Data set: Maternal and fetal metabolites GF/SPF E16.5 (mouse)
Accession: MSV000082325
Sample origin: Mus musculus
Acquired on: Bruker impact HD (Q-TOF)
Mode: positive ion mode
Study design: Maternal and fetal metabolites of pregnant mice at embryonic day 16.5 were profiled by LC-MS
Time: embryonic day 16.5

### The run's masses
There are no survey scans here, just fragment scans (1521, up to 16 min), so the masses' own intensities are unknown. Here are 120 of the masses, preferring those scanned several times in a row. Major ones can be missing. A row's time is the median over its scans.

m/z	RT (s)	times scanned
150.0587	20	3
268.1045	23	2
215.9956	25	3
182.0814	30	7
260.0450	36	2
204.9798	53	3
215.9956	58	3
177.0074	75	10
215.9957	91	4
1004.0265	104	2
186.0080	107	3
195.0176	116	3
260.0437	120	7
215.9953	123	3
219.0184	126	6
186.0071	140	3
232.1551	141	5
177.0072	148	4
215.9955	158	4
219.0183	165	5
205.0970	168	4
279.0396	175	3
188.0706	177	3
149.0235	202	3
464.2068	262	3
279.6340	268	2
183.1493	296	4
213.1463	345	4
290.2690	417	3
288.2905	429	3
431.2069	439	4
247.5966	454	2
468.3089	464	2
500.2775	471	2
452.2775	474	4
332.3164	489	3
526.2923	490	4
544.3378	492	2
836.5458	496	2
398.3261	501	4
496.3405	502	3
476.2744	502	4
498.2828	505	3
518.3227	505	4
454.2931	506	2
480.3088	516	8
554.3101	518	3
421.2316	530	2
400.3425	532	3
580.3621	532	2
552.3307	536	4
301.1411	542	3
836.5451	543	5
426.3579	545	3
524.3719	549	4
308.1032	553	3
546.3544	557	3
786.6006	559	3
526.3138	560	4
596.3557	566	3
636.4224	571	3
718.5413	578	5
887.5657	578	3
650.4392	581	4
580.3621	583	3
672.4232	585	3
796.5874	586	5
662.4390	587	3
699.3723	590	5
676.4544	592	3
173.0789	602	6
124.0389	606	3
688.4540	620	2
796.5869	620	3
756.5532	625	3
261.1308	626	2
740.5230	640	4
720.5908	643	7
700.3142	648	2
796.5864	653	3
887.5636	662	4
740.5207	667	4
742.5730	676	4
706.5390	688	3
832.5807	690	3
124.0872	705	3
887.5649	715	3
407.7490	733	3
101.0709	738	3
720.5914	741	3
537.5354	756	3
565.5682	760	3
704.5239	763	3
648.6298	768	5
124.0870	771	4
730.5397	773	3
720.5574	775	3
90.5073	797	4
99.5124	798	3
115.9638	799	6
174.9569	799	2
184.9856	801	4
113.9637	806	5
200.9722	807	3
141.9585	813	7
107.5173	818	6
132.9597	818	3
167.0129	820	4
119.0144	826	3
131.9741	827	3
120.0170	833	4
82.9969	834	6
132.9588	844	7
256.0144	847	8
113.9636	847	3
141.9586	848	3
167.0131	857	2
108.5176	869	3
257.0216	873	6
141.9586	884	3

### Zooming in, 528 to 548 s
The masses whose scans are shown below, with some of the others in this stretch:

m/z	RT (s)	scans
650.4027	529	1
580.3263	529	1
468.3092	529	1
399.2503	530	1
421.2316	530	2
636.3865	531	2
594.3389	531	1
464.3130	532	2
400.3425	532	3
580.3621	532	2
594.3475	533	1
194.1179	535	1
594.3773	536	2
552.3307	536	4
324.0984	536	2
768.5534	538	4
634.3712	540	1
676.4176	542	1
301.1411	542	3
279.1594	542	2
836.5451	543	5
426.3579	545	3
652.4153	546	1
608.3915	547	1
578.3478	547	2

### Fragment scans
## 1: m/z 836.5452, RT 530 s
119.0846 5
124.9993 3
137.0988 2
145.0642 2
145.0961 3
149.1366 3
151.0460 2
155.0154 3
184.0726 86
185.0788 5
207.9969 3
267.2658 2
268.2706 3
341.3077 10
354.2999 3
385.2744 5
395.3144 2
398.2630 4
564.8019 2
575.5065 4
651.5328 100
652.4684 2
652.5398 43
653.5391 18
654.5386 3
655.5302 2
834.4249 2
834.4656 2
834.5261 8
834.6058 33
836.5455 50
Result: phosphatidylserine; PS 40:6; C46H78NO10P; [M+H]+. Sum composition; the individual chains are not resolved.
Annotated peaks:
385.2744 C25H37O3+
836.5455 C46H79NO10P+ (precursor)

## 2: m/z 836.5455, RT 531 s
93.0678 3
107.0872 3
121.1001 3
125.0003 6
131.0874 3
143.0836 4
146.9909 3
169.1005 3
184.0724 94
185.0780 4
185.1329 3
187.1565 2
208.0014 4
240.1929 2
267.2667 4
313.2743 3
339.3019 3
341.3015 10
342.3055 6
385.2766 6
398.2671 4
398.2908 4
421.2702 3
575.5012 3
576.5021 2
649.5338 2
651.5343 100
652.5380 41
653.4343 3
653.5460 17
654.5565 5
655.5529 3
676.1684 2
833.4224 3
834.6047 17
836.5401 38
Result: Fragments are those of a phosphatidylserine. Mass fits PS 40:6, C46H78NO10P, as [M+H]+.
Annotated peaks:
398.2671 C18H41NO6P+
836.5401 C46H79NO10P+ (precursor)

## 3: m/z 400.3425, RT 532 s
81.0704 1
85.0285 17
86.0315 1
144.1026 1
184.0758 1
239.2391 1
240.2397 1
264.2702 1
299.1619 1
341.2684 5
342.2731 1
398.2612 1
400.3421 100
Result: CAR 16:0, C23H45NO4, [M+H]+; acylcarnitine by its class-specific fragments. The spectrum gives chain length, not branching or attachment site.
Annotated peaks:
85.0285 C4H5O2+
144.1026 C7H14NO2+
264.2702 C18H34N+ (C5H12O4 lost)
400.3421 C23H46NO4+ (precursor)

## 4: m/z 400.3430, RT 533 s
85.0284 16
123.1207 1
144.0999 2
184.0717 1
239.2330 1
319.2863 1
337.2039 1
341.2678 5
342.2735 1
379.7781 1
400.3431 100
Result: Ion formula C23H46NO4+; adduct and structure open. Estimated probability 0.96. Class: Fatty Acyls. This scan alone may not settle the call.
Annotated peaks:
85.0284 C4H5O2+
319.2863 C18H39O4+ (C5H7N lost)
400.3431 C23H46NO4+ (precursor)

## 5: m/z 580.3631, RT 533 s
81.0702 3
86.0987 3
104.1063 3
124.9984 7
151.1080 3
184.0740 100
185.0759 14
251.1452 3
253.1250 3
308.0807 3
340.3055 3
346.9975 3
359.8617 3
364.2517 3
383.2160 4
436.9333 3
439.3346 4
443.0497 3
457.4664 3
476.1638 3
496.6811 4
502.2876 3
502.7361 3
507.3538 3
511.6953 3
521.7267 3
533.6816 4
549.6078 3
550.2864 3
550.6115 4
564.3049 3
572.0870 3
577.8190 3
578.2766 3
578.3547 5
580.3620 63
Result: A weak lead: PC 20:1;O, C28H54NO9P, [M+H]+. This scan alone may not settle the call. Estimated probability 0.68.
Annotated peaks:
184.0740 C5H15NO4P+
439.3346 C26H48O3P+ (C2H7NO6 lost)

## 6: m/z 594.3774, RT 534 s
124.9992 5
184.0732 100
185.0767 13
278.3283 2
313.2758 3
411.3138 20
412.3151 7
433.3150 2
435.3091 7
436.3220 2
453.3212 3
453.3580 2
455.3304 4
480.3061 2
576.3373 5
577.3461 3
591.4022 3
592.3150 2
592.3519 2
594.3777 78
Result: A weak lead: PC 21:1;O, C29H56NO9P, [M+H]+. Estimated probability 0.64.
Annotated peaks:
184.0732 C5H15NO4P+
411.3138 C27H41NO2+•
455.3304 C26H48O4P+ (C3H9NO5 lost)
594.3777 C29H57NO9P+ (precursor)

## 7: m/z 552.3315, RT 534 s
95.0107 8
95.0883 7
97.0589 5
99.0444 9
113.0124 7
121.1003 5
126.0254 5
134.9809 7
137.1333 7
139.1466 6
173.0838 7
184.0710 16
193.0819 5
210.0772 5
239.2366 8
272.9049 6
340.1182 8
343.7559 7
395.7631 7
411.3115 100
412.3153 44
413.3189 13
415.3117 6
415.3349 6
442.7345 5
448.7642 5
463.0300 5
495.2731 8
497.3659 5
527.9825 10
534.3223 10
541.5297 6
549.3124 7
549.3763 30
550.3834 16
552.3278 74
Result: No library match. No formula scored well. Neutral losses: H2O to 534.3223.

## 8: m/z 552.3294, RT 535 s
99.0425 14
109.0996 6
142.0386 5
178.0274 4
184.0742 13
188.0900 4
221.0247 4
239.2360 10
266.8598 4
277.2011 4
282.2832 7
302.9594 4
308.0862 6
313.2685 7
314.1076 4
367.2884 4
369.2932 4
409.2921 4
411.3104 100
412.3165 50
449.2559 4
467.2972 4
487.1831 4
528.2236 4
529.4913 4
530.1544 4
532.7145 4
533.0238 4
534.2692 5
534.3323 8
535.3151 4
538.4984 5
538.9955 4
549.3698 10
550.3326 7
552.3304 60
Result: Tentative composition C26H51NO9P+.

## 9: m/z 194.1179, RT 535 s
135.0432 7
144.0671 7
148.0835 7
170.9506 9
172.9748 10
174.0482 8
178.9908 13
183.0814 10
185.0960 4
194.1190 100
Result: Tentative composition C11H16NO2+. This scan alone may not settle the call.

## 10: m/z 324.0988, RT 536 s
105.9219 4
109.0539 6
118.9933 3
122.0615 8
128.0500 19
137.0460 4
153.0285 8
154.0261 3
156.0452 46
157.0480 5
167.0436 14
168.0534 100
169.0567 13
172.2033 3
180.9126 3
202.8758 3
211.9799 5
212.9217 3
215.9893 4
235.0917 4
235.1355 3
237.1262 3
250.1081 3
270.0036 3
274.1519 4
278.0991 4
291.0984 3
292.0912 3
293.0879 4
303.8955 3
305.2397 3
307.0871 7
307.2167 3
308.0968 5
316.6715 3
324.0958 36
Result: Ion C17H14N3O4+, likely [M+H]+ of C17H13N3O4; structure open. This scan alone may not settle the call. Estimated probability 0.74.
Possible structures for C17H13N3O4 [M+H]+ (probability):
1-[(3-methoxy-5-nitrophenyl)diazenyl]naphthalen-2-ol, COc1cc(N=Nc2c(O)ccc3ccccc23)cc([N+](=O)[O-])c1 (0.08)
1-[(4-methoxy-2-nitrophenyl)diazenyl]naphthalen-2-ol, COc1ccc(N=Nc2c(O)ccc3ccccc23)c([N+](=O)[O-])c1 (0.05)
Cc1cc(N=Nc2c(O)ccc3ccccc23)c(O)c([N+](=O)[O-])c1 (0.04)
other (0.83)
Annotated peaks:
128.0500 C9H6N+ (C8H8N2O4 lost)
156.0452 C10H6NO+ (C7H8N2O3 lost)
168.0534 C7H8N2O3+•
324.0958 C17H14N3O4+ (precursor)

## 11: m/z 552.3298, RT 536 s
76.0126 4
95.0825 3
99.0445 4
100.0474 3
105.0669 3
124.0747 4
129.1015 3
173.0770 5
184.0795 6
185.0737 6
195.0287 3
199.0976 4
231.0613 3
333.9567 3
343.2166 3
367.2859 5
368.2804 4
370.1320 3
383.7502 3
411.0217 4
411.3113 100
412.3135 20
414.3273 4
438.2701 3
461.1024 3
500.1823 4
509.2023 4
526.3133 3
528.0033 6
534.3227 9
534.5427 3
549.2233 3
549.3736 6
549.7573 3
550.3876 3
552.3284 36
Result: Tentative composition C26H51NO9P+. Estimated probability 0.87. Class: Glycerophospholipids.
Annotated peaks:
99.0445 C5H7O2+
199.0976 C10H15O4+
367.2859 C22H39O4+ (C4H12NO5P lost)
411.3113 C24H43O5+ (C2H8NO4P lost)
552.3284 C26H51NO9P+ (precursor)

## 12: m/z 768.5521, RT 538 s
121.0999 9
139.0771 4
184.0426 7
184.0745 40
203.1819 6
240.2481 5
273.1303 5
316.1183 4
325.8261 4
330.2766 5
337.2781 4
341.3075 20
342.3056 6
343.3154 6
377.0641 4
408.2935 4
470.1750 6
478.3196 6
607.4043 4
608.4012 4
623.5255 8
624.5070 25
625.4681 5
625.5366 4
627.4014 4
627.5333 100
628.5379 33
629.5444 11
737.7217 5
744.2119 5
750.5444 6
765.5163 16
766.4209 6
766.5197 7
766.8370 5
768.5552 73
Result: Tentative composition C43H79NO8P+.

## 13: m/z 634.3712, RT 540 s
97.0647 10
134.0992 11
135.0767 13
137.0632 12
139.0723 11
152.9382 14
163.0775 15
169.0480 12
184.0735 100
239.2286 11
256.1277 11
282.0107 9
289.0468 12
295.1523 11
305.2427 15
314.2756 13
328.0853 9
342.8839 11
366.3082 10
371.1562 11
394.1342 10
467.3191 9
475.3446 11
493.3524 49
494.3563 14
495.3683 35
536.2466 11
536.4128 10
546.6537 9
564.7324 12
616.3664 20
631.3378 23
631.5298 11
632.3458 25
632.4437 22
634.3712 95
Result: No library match. No formula scored well. Neutral losses: C2H8NO4P to 493.3524.

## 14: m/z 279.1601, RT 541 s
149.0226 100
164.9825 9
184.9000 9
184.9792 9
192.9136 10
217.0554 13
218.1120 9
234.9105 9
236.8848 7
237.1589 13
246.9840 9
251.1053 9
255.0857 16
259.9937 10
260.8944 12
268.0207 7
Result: Ion formula C16H23O4+; adduct and structure open. This scan alone may not settle the call.

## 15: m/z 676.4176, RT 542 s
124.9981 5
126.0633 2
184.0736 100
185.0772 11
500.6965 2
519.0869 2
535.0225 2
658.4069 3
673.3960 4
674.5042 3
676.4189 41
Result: Probably PC 26:3;O2, C34H62NO10P, as [M+H]+. Estimated probability 0.82.
Annotated peaks:
184.0736 C5H15NO4P+
676.4189 C34H63NO10P+ (precursor)

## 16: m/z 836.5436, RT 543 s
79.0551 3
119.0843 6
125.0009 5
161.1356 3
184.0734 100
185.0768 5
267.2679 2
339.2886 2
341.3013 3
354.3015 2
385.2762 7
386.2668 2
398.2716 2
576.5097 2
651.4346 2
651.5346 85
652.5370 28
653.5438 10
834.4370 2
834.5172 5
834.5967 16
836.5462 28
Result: Fragments are those of a phosphatidylserine. Mass fits PS 40:6, C46H78NO10P, as [M+H]+. Only the total of carbons and double bonds is known.

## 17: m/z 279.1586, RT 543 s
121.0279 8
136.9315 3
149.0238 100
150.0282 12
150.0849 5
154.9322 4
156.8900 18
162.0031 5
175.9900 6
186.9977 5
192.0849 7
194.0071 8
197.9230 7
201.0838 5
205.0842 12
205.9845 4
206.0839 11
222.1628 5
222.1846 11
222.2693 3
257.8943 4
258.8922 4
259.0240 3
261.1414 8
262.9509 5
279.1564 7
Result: [M+H]+ of C16H22O4; a weak lead is Dibutyl phthalate, CCCCOC(=O)c1ccccc1C(=O)OCCCC or something close to it. Estimated probability 0.56. Class: Benzene and substituted derivatives.
Possible structures for C16H22O4 [M+H]+ (probability):
Dibutyl phthalate, CCCCOC(=O)c1ccccc1C(=O)OCCCC (0.15)
Diisobutyl phthalate, CC(C)COC(=O)c1ccccc1C(=O)OCC(C)C (0.03)
other (0.82)
Annotated peaks:
121.0279 C7H5O2+ (C9H18O2 lost)
149.0238 C8H5O3+ (C8H18O lost)

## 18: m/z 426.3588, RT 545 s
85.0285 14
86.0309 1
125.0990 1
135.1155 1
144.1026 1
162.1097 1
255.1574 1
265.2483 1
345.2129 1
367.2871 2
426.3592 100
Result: Ion formula C25H48NO4+; adduct and structure open. Estimated probability 1.00. Class: Fatty Acyls.
Annotated peaks:
85.0285 C4H5O2+
144.1026 C7H14NO2+
426.3592 C25H48NO4+ (precursor)

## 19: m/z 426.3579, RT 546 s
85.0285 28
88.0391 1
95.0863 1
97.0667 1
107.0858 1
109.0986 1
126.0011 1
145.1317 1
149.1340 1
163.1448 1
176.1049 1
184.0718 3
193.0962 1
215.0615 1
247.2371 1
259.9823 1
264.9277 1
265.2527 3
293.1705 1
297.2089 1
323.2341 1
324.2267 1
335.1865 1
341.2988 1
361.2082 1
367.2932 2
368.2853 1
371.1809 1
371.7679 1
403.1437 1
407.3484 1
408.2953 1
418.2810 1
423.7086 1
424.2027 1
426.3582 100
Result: Ion formula C25H48NO4+; adduct and structure open. Estimated probability 1.00. Class: Fatty Acyls.
Annotated peaks:
85.0285 C4H5O2+
265.2527 C18H33O+ (C7H15NO3 lost)
426.3582 C25H48NO4+ (precursor)

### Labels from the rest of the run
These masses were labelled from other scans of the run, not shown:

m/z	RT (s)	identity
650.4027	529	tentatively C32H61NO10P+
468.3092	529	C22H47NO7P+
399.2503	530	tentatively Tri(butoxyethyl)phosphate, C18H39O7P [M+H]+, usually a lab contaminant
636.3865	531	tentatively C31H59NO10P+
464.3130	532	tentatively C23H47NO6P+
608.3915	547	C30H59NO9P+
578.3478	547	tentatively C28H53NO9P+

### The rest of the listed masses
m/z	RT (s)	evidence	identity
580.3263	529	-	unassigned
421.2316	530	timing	probably [M+Na]+ of the molecule that gives 399.2503 (tentatively Tri(butoxyethyl)phosphate), usually a lab contaminant
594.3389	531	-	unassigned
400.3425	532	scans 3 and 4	CAR 16:0, C23H45NO4 [M+H]+
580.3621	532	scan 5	tentatively PC 20:1;O, C28H54NO9P [M+H]+
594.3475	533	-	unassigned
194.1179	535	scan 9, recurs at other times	tentatively C11H16NO2+ (perhaps background, or a peak's tail)
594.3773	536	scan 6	tentatively PC 21:1;O, C29H56NO9P [M+H]+
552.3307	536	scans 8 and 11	tentatively C26H51NO9P+
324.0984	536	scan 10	probably C17H13N3O4 [M+H]+
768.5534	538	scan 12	tentatively C43H79NO8P+
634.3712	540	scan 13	unassigned
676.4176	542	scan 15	likely PC 26:3;O2, C34H62NO10P [M+H]+
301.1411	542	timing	probably [M+Na]+ of the molecule that gives 279.1594 (tentatively Dibutyl phthalate or an isomer), usually a lab contaminant
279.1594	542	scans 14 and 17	tentatively Dibutyl phthalate or an isomer, C16H22O4 [M+H]+, usually a lab contaminant
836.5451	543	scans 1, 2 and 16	PS 40:6, C46H78NO10P [M+H]+
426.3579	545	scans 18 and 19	C25H48NO4+
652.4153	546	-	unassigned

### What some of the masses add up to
- At 530 s, 2 masses probably come from one molecule, tentatively Tri(butoxyethyl)phosphate (C18H39O7P), usually a lab contaminant: 399.2503 [M+H]+ and 421.2316 [M+Na]+.
- At 542 s, 2 masses probably come from one molecule, tentatively Dibutyl phthalate or an isomer (C16H22O4), usually a lab contaminant: 279.1594 [M+H]+ and 301.1411 [M+Na]+.